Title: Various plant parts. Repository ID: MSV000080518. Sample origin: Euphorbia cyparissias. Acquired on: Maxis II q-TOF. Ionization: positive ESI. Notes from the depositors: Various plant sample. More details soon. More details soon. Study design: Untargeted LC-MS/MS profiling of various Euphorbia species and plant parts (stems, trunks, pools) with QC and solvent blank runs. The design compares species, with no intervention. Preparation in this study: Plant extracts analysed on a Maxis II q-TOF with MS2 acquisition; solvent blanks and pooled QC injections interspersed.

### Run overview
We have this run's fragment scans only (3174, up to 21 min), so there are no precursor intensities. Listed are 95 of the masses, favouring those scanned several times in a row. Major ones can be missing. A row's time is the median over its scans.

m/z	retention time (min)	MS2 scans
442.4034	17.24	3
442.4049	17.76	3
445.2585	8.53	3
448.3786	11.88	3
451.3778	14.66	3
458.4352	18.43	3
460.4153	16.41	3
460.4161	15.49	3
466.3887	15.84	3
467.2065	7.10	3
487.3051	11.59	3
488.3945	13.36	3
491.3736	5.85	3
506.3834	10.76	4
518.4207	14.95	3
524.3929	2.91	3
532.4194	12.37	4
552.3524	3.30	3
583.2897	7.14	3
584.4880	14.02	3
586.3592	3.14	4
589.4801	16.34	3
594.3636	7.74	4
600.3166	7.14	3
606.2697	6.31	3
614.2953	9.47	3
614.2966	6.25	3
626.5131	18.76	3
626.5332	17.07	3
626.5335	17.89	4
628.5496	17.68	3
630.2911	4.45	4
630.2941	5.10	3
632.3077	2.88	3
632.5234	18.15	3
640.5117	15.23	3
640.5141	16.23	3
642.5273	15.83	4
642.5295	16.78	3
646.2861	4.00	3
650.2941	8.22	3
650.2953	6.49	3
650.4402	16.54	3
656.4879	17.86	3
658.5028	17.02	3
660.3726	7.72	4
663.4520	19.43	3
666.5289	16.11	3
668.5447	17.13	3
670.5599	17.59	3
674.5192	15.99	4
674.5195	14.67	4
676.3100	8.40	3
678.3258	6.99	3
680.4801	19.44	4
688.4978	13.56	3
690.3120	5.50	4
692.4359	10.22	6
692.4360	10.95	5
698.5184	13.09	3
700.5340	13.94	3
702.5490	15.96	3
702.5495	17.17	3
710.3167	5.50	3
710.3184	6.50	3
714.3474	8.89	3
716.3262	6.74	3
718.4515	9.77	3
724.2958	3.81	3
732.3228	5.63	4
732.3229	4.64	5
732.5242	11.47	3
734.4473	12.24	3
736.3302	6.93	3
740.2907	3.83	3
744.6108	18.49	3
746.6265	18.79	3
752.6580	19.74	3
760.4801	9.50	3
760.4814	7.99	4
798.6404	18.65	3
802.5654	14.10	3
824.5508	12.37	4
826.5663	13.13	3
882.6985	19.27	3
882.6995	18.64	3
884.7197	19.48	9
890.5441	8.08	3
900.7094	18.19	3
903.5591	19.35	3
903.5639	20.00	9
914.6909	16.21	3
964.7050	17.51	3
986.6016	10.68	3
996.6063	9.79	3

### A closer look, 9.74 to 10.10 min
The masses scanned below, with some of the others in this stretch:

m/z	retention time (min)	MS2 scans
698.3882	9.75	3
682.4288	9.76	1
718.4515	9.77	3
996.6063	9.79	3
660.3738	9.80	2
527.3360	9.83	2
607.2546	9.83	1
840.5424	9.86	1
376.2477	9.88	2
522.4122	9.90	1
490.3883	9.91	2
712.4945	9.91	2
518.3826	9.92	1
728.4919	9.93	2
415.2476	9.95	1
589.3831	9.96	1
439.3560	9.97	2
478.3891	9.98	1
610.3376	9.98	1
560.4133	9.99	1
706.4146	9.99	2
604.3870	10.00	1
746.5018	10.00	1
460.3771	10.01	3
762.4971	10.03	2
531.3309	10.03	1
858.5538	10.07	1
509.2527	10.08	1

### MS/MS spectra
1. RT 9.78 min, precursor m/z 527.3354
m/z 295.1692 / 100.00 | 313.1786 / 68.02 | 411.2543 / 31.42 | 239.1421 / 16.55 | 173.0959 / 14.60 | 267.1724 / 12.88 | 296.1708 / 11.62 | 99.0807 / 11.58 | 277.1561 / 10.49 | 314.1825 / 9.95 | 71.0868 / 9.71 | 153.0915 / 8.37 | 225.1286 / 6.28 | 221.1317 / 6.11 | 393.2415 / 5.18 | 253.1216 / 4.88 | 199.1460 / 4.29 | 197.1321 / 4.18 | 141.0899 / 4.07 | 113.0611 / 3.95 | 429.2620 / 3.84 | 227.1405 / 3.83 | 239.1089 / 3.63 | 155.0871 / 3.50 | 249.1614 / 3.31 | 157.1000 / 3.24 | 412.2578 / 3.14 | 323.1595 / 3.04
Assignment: Ion formula C32H47O6+; adduct and structure open. Likely class: Prenol lipids.
Fragment ions: 71.0868 C5H11+; 99.0807 C6H11O+; 141.0899 C8H13O2+; 153.0915 C9H13O2+; 173.0959 C12H13O+; 197.1321 C15H17+; 199.1460 C15H19+; 221.1317 C17H17+; 225.1286 C16H17O+; 239.1421 C17H19O+; 253.1216 C17H17O2+; 267.1724 C19H23O+; 277.1561 C20H21O+; 295.1692 C20H23O2+; 313.1786 C20H25O3+; 393.2415 C26H33O3+; 411.2543 C26H35O4+

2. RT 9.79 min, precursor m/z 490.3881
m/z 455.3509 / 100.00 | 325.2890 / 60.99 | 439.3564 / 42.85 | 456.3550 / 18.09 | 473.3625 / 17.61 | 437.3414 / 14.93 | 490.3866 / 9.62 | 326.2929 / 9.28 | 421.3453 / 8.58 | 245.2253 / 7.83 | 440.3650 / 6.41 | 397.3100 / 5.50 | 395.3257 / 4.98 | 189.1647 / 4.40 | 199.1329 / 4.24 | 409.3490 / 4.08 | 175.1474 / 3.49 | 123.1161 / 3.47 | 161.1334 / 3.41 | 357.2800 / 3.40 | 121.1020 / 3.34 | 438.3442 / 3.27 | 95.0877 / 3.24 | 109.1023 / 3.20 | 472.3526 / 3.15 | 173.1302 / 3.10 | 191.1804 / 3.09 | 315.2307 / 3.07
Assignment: Ion formula C30H52NO4+; adduct and structure open.
Fragment ions: 189.1647 C14H21+; 199.1329 C11H19O3+; 245.2253 C18H29+; 325.2890 C24H37+; 395.3257 C28H43O+; 397.3100 C27H41O2+; 409.3490 C29H45O+; 437.3414 C30H45O2+ loss of 2 H2O + NH3; 455.3509 C30H47O3+ loss of H2O + NH3; 473.3625 C30H49O4+ loss of NH3; 490.3866 C30H52NO4+ (precursor)

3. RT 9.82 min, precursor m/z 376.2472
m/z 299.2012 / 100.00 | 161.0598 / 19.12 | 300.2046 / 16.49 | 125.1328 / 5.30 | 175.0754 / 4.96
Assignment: Likely formula C22H30O4 ([M+NH4]+, ion C22H34NO4+).
Structure candidates for C22H30O4 [M+NH4]+, most likely first: CC(=O)OC1CC2C(C)C3=CC(=O)OC3=CC2C2(C)CCCC(C)(C)C12: 12%; not listed: 88%
Fragment ions: 125.1328 C9H17+; 161.0598 C10H9O2+; 175.0754 C11H11O2+; 299.2012 C20H27O2+ loss of C2H7NO2

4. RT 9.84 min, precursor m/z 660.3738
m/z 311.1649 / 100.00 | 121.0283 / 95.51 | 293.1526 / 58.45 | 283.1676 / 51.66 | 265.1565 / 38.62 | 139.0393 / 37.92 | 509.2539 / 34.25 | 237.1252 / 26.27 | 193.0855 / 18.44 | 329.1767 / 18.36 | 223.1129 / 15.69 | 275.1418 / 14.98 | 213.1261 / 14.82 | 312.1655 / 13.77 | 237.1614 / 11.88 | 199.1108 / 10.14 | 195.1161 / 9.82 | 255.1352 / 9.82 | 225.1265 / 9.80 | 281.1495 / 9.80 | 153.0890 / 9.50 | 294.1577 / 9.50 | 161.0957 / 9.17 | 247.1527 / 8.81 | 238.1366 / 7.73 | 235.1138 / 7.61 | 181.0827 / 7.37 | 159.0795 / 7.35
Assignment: Tentative formulas, best first: C36H54NO10+, score 0.27.

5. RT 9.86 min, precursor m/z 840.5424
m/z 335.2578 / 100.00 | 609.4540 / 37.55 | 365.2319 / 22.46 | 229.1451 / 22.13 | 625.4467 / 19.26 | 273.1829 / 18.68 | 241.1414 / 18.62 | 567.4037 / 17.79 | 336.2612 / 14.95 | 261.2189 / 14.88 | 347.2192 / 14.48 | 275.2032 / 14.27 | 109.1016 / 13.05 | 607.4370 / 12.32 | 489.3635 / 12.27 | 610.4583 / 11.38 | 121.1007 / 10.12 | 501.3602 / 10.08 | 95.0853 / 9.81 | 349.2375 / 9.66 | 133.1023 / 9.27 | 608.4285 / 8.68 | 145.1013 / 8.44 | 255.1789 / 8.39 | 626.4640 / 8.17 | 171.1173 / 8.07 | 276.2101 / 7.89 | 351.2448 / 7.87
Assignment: Best ion formula, uncertain: C45H78NO13+.
Fragment ions: 95.0853 C7H11+; 109.1016 C8H13+; 145.1013 C11H13+; 171.1173 C13H15+; 241.1414 C13H21O4+; 261.2189 C18H29O+; 273.1829 C18H25O2+; 275.2032 C18H27O2+; 335.2578 C21H35O3+; 347.2192 C21H31O4+; 349.2375 C21H33O4+; 365.2319 C21H33O5+; 501.3602 C31H49O5+; 567.4037 C29H59O10+; 607.4370 C32H63O10+; 609.4540 C32H65O10+; 625.4467 C32H65O11+; 626.4640 C35H64NO8+

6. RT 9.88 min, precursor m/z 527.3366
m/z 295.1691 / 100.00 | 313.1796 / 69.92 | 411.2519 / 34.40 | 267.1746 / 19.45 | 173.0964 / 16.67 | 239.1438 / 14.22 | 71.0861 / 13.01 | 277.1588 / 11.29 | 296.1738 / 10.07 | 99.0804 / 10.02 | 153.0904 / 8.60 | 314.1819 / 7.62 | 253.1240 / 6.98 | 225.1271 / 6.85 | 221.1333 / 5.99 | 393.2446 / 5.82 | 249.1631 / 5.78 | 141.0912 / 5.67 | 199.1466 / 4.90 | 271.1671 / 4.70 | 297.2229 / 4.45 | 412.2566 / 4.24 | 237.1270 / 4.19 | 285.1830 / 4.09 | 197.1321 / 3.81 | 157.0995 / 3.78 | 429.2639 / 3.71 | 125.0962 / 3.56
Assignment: Ion formula C32H47O6+; adduct and structure open. Likely class: Prenol lipids.
Fragment ions: 71.0861 C5H11+; 99.0804 C6H11O+; 141.0912 C8H13O2+; 153.0904 C9H13O2+; 173.0964 C12H13O+; 199.1466 C15H19+; 221.1333 C17H17+; 225.1271 C16H17O+; 237.1270 C17H17O+; 239.1438 C17H19O+; 249.1631 C19H21+; 253.1240 C17H17O2+; 267.1746 C19H23O+; 271.1671 C18H23O2+; 277.1588 C20H21O+; 285.1830 C19H25O2+; 295.1691 C20H23O2+; 297.2229 C21H29O+; 313.1796 C20H25O3+; 393.2446 C26H33O3+; 411.2519 C26H35O4+

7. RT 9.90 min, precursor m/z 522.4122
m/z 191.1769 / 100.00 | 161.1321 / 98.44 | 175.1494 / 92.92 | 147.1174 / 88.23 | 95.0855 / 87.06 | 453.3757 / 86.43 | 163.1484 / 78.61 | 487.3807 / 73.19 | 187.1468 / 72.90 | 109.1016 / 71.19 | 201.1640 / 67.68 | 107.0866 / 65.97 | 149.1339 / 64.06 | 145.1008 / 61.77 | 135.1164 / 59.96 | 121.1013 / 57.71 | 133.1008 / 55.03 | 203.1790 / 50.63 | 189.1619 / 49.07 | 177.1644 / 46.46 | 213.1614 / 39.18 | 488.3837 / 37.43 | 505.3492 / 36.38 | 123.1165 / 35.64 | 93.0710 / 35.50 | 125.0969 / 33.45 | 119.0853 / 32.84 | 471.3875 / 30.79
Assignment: Likely formula C31H52O5 ([M+NH4]+, ion C31H56NO5+).
Fragment ions: 93.0710 C7H9+; 95.0855 C7H11+; 107.0866 C8H11+; 109.1016 C8H13+; 119.0853 C9H11+; 123.1165 C9H15+; 125.0969 C8H13O+; 135.1164 C10H15+; 145.1008 C11H13+; 147.1174 C11H15+; 149.1339 C11H17+; 161.1321 C12H17+; 163.1484 C12H19+; 175.1494 C13H19+; 177.1644 C13H21+; 187.1468 C14H19+; 189.1619 C14H21+; 191.1769 C14H23+; 201.1640 C15H21+; 203.1790 C15H23+; 213.1614 C16H21+; 487.3807 C31H51O4+ loss of H2O + NH3

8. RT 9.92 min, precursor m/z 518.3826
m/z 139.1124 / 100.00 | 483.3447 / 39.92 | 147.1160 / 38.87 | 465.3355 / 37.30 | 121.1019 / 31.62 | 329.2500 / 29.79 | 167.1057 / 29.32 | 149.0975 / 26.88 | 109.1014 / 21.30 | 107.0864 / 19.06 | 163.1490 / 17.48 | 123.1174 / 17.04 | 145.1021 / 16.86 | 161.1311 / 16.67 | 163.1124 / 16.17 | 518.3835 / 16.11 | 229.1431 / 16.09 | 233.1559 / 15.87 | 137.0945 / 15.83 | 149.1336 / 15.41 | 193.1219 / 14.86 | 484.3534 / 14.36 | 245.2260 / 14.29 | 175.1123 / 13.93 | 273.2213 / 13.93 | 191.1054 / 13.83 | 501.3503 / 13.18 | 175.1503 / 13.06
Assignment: Likely formula C31H48O5 ([M+NH4]+, ion C31H52NO5+).
Fragment ions: 107.0864 C8H11+; 109.1014 C8H13+; 123.1174 C9H15+; 137.0945 C9H13O+; 139.1124 C9H15O+; 145.1021 C11H13+; 147.1160 C11H15+; 149.0975 C10H13O+; 149.1336 C11H17+; 161.1311 C12H17+; 163.1124 C11H15O+; 163.1490 C12H19+; 167.1057 C10H15O2+; 175.1123 C12H15O+; 191.1054 C12H15O2+; 193.1219 C12H17O2+; 229.1431 C12H21O4+; 233.1559 C15H21O2+; 245.2260 C18H29+; 273.2213 C19H29O+; 329.2500 C22H33O2+; 465.3355 C31H45O3+ loss of 2 H2O + NH3; 483.3447 C31H47O4+ loss of H2O + NH3; 518.3835 C31H52NO5+ (precursor)

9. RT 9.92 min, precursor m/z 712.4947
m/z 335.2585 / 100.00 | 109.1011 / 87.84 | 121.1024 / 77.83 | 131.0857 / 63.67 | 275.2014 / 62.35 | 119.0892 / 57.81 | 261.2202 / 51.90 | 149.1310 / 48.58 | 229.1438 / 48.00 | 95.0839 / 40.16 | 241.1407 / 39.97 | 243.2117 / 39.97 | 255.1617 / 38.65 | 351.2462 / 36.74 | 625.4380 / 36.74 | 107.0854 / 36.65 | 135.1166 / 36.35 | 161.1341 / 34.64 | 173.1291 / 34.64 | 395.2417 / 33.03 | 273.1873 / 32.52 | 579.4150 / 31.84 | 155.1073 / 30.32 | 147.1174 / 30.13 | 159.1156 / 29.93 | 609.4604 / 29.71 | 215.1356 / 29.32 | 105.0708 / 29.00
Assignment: No annotation.

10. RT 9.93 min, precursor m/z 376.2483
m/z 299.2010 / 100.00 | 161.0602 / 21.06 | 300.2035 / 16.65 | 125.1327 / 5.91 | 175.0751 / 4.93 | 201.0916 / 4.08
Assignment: Likely formula C22H30O4 ([M+NH4]+, ion C22H34NO4+).
Structure candidates for C22H30O4 [M+NH4]+, most likely first: CC(=O)OC1CC2C(C)C3=CC(=O)OC3=CC2C2(C)CCCC(C)(C)C12: 12%; not listed: 88%
Fragment ions: 125.1327 C9H17+; 161.0602 C10H9O2+; 175.0751 C11H11O2+; 201.0916 C13H13O2+; 299.2010 C20H27O2+ loss of C2H7NO2

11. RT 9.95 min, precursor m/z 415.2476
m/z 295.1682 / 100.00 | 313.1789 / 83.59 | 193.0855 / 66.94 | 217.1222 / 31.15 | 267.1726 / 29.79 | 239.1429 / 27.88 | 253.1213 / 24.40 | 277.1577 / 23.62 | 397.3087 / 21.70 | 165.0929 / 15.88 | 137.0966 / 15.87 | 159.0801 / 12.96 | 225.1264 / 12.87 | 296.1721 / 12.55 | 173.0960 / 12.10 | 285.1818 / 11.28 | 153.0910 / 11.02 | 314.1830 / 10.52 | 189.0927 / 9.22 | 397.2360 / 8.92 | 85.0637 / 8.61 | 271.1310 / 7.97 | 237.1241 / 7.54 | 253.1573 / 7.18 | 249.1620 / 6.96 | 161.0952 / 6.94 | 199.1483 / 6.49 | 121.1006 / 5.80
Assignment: Ion formula C25H35O5+; adduct and structure open. Likely class: Prenol lipids.
Fragment ions: 85.0637 C5H9O+; 137.0966 C9H13O+; 153.0910 C9H13O2+; 159.0801 C11H11O+; 161.0952 C11H13O+; 173.0960 C12H13O+; 189.0927 C12H13O2+; 193.0855 C11H13O3+; 199.1483 C15H19+; 217.1222 C14H17O2+; 225.1264 C16H17O+; 237.1241 C17H17O+; 239.1429 C17H19O+; 249.1620 C19H21+; 253.1213 C17H17O2+; 253.1573 C18H21O+; 267.1726 C19H23O+; 271.1310 C17H19O3+; 285.1818 C19H25O2+; 295.1682 C20H23O2+; 313.1789 C20H25O3+; 397.2360 C25H33O4+ loss of H2O

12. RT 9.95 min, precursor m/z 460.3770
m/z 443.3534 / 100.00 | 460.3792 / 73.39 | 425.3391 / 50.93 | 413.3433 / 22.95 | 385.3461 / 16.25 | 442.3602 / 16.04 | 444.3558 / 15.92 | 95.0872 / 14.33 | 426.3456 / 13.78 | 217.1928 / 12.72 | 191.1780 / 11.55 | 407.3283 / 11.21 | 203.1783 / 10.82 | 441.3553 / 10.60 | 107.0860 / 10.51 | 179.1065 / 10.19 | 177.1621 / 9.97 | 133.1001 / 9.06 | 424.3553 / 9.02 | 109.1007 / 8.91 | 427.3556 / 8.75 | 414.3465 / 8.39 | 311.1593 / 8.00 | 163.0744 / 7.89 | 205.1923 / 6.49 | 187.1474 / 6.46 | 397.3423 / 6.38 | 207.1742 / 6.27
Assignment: Best ion formula, uncertain: C29H50NO3+.
Fragment ions: 95.0872 C7H11+; 107.0860 C8H11+; 109.1007 C8H13+; 163.0744 C10H11O2+; 177.1621 C13H21+; 179.1065 C11H15O2+; 187.1474 C14H19+; 191.1780 C14H23+; 203.1783 C15H23+; 205.1923 C15H25+; 207.1742 C14H23O+; 217.1928 C16H25+; 385.3461 C27H45O+ loss of C2H5NO2; 397.3423 C28H45O+ loss of CH5NO2; 407.3283 C29H43O+ loss of 2 H2O + NH3; 413.3433 C28H45O2+ loss of CH5NO; 424.3553 C29H46NO+ loss of 2 H2O; 425.3391 C29H45O2+ loss of H2O + NH3; 443.3534 C29H47O3+ loss of NH3; 460.3792 C29H50NO3+ (precursor)

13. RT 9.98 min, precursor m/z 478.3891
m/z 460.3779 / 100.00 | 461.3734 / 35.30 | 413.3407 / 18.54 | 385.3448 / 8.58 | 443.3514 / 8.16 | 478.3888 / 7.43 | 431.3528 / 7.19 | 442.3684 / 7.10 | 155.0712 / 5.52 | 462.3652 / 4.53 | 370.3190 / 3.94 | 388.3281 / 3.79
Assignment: Best ion formula, uncertain: C29H52NO4+.
Fragment ions: 155.0712 C8H11O3+; 385.3448 C27H45O+ loss of C2H7NO3; 413.3407 C28H45O2+; 431.3528 C28H47O3+ loss of CH5NO; 442.3684 C29H48NO2+ loss of 2 H2O; 443.3514 C29H47O3+ loss of H2O + NH3; 460.3779 C29H50NO3+ loss of H2O; 478.3888 C29H52NO4+ (precursor)

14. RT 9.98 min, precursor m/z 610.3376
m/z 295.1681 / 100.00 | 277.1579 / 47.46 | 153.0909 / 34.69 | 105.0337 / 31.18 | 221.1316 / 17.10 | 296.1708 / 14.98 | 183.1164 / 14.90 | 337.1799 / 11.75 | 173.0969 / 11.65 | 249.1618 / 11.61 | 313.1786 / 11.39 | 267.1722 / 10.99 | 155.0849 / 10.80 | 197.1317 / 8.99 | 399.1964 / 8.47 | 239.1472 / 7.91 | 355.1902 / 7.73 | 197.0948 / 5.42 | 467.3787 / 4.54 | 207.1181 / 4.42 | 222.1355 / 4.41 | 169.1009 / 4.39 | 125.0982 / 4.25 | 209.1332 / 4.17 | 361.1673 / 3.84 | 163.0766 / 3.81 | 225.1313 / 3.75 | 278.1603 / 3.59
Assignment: Likely formula C35H44O8 ([M+NH4]+, ion C35H48NO8+). Likely class: Prenol lipids.
Fragment ions: 105.0337 C7H5O+; 153.0909 C9H13O2+; 155.0849 C12H11+; 169.1009 C13H13+; 173.0969 C12H13O+; 183.1164 C14H15+; 197.0948 C14H13O+; 197.1317 C15H17+; 207.1181 C16H15+; 209.1332 C16H17+; 221.1316 C17H17+; 239.1472 C10H23O6+; 249.1618 C19H21+; 267.1722 C19H23O+; 277.1579 C20H21O+; 295.1681 C20H23O2+; 313.1786 C20H25O3+; 337.1799 C22H25O3+; 355.1902 C22H27O4+; 399.1964 C20H31O8+

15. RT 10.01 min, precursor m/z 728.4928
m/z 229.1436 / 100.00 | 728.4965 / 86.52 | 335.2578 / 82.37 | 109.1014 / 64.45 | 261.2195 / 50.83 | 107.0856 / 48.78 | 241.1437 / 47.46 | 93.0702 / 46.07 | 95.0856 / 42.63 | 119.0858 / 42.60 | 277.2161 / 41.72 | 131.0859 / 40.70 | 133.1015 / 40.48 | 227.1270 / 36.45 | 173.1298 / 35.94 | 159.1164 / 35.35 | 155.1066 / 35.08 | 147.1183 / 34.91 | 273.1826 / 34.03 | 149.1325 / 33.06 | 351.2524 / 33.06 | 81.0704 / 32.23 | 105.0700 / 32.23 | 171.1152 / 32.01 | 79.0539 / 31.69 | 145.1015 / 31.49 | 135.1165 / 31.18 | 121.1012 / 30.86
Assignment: Best ion formula, uncertain: C39H70NO11+. This scan alone may not settle the call.
Fragment ions: 79.0539 C6H7+; 81.0704 C6H9+; 93.0702 C7H9+; 95.0856 C7H11+; 105.0700 C8H9+; 107.0856 C8H11+; 109.1014 C8H13+; 119.0858 C9H11+; 131.0859 C10H11+; 135.1165 C10H15+; 145.1015 C11H13+; 147.1183 C11H15+; 149.1325 C11H17+; 155.1066 C9H15O2+; 159.1164 C12H15+; 171.1152 C13H15+; 227.1270 C12H19O4+; 229.1436 C12H21O4+; 241.1437 C13H21O4+; 261.2195 C18H29O+; 273.1826 C18H25O2+; 277.2161 C18H29O2+; 335.2578 C21H35O3+; 351.2524 C21H35O4+; 728.4965 C39H70NO11+ (precursor)

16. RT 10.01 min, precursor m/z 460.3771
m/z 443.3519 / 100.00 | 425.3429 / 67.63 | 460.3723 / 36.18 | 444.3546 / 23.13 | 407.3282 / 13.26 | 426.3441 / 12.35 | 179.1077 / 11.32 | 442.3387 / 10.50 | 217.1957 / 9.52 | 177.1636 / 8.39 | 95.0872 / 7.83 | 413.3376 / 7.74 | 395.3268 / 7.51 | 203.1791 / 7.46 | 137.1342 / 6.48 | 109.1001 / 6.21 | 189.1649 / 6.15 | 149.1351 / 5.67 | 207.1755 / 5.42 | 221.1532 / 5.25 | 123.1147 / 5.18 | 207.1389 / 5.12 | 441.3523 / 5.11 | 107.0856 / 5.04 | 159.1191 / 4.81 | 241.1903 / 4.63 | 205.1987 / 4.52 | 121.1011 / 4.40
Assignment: Ion formula C29H50NO3+; adduct and structure open.
Fragment ions: 95.0872 C7H11+; 107.0856 C8H11+; 109.1001 C8H13+; 123.1147 C9H15+; 177.1636 C13H21+; 179.1077 C11H15O2+; 189.1649 C14H21+; 203.1791 C15H23+; 207.1389 C13H19O2+; 207.1755 C14H23O+; 217.1957 C16H25+; 221.1532 C14H21O2+; 395.3268 C28H43O+; 407.3282 C29H43O+ loss of 2 H2O + NH3; 413.3376 C28H45O2+ loss of CH5NO; 425.3429 C29H45O2+ loss of H2O + NH3; 443.3519 C29H47O3+ loss of NH3; 460.3723 C29H50NO3+ (precursor)

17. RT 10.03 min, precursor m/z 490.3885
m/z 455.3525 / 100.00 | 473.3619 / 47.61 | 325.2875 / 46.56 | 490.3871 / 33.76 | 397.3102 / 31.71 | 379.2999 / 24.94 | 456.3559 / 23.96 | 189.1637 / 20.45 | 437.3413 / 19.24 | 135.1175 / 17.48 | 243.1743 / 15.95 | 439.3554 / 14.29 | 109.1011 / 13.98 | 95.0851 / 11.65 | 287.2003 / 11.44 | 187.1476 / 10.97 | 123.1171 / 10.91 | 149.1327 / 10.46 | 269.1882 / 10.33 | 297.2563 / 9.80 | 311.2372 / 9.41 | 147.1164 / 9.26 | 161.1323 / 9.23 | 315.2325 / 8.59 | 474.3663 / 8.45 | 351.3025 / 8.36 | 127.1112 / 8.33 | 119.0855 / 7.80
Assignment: Likely formula C30H48O4 ([M+NH4]+, ion C30H52NO4+).
Fragment ions: 95.0851 C7H11+; 109.1011 C8H13+; 119.0855 C9H11+; 123.1171 C9H15+; 127.1112 C8H15O+; 135.1175 C10H15+; 147.1164 C11H15+; 149.1327 C11H17+; 161.1323 C12H17+; 187.1476 C14H19+; 189.1637 C14H21+; 243.1743 C17H23O+; 269.1882 C19H25O+; 287.2003 C19H27O2+; 297.2563 C22H33+; 315.2325 C21H31O2+; 325.2875 C24H37+; 379.2999 C27H39O+; 397.3102 C27H41O2+; 437.3413 C30H45O2+ loss of 2 H2O + NH3; 455.3525 C30H47O3+ loss of H2O + NH3; 473.3619 C30H49O4+ loss of NH3; 490.3871 C30H52NO4+ (precursor)

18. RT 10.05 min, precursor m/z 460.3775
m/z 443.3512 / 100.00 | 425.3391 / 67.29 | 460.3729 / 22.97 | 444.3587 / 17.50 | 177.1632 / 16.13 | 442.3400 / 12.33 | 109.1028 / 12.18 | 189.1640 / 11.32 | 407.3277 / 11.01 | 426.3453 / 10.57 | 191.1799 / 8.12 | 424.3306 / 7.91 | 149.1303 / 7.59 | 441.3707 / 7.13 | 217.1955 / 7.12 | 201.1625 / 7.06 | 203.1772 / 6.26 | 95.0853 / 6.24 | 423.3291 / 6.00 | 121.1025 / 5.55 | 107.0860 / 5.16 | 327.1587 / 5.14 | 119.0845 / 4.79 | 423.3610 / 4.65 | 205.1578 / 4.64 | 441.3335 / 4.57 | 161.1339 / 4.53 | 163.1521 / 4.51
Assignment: Likely formula C29H46O3 ([M+NH4]+, ion C29H50NO3+).
Fragment ions: 95.0853 C7H11+; 107.0860 C8H11+; 109.1028 C8H13+; 119.0845 C9H11+; 149.1303 C11H17+; 161.1339 C12H17+; 177.1632 C13H21+; 189.1640 C14H21+; 191.1799 C14H23+; 201.1625 C15H21+; 203.1772 C15H23+; 205.1578 C14H21O+; 217.1955 C16H25+; 407.3277 C29H43O+ loss of 2 H2O + NH3; 425.3391 C29H45O2+ loss of H2O + NH3; 443.3512 C29H47O3+ loss of NH3; 460.3729 C29H50NO3+ (precursor)

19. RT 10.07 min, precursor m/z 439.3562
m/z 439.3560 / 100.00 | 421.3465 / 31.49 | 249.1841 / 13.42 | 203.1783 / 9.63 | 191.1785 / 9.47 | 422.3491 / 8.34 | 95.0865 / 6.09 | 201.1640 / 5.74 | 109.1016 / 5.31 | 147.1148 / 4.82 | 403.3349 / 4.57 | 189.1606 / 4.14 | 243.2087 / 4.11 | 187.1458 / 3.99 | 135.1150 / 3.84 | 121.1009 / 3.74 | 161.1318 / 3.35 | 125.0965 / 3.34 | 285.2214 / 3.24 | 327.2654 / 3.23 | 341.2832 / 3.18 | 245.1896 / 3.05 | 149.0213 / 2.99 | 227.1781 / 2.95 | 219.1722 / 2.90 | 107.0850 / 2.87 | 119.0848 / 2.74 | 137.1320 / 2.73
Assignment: Ion formula C30H47O2+; adduct and structure open. Likely class: Prenol lipids.
Fragment ions: 95.0865 C7H11+; 107.0850 C8H11+; 109.1016 C8H13+; 119.0848 C9H11+; 125.0965 C8H13O+; 135.1150 C10H15+; 137.1320 C10H17+; 147.1148 C11H15+; 161.1318 C12H17+; 187.1458 C14H19+; 191.1785 C14H23+; 201.1640 C15H21+; 203.1783 C15H23+; 219.1722 C15H23O+; 227.1781 C17H23+; 243.2087 C18H27+; 245.1896 C17H25O+; 249.1841 C16H25O2+; 285.2214 C20H29O+; 327.2654 C23H35O+; 341.2832 C24H37O+ loss of C6H10O; 403.3349 C30H43+ loss of 2 H2O; 421.3465 C30H45O+ loss of H2O; 439.3560 C30H47O2+ (precursor)

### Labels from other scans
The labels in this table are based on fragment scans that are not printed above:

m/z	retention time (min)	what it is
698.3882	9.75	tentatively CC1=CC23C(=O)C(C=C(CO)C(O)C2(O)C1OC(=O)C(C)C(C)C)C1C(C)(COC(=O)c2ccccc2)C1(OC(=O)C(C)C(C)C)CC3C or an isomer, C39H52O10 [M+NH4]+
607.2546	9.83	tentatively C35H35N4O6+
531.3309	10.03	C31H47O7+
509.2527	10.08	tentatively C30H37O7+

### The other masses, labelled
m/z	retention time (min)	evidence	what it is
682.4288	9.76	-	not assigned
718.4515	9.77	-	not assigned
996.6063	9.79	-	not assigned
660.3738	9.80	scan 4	not assigned
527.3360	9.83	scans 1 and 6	C32H47O6+
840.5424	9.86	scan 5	tentatively C45H78NO13+
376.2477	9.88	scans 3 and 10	probably C22H30O4 [M+NH4]+
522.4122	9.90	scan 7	probably C31H52O5 [M+NH4]+
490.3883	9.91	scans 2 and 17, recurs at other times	probably C30H48O4 [M+NH4]+ (perhaps background, or a peak's tail)
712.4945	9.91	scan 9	not assigned
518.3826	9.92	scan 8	probably C31H48O5 [M+NH4]+
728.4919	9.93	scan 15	tentatively C39H70NO11+
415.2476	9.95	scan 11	C25H35O5+
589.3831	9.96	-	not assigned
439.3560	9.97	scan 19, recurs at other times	C30H47O2+ (perhaps background, or a peak's tail)
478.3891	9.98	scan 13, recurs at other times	tentatively C29H52NO4+ (perhaps background, or a peak's tail)
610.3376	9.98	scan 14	probably C35H44O8 [M+NH4]+
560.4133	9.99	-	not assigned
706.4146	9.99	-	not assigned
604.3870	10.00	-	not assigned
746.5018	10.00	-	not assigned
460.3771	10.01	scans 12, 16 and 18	probably C29H46O3 [M+NH4]+
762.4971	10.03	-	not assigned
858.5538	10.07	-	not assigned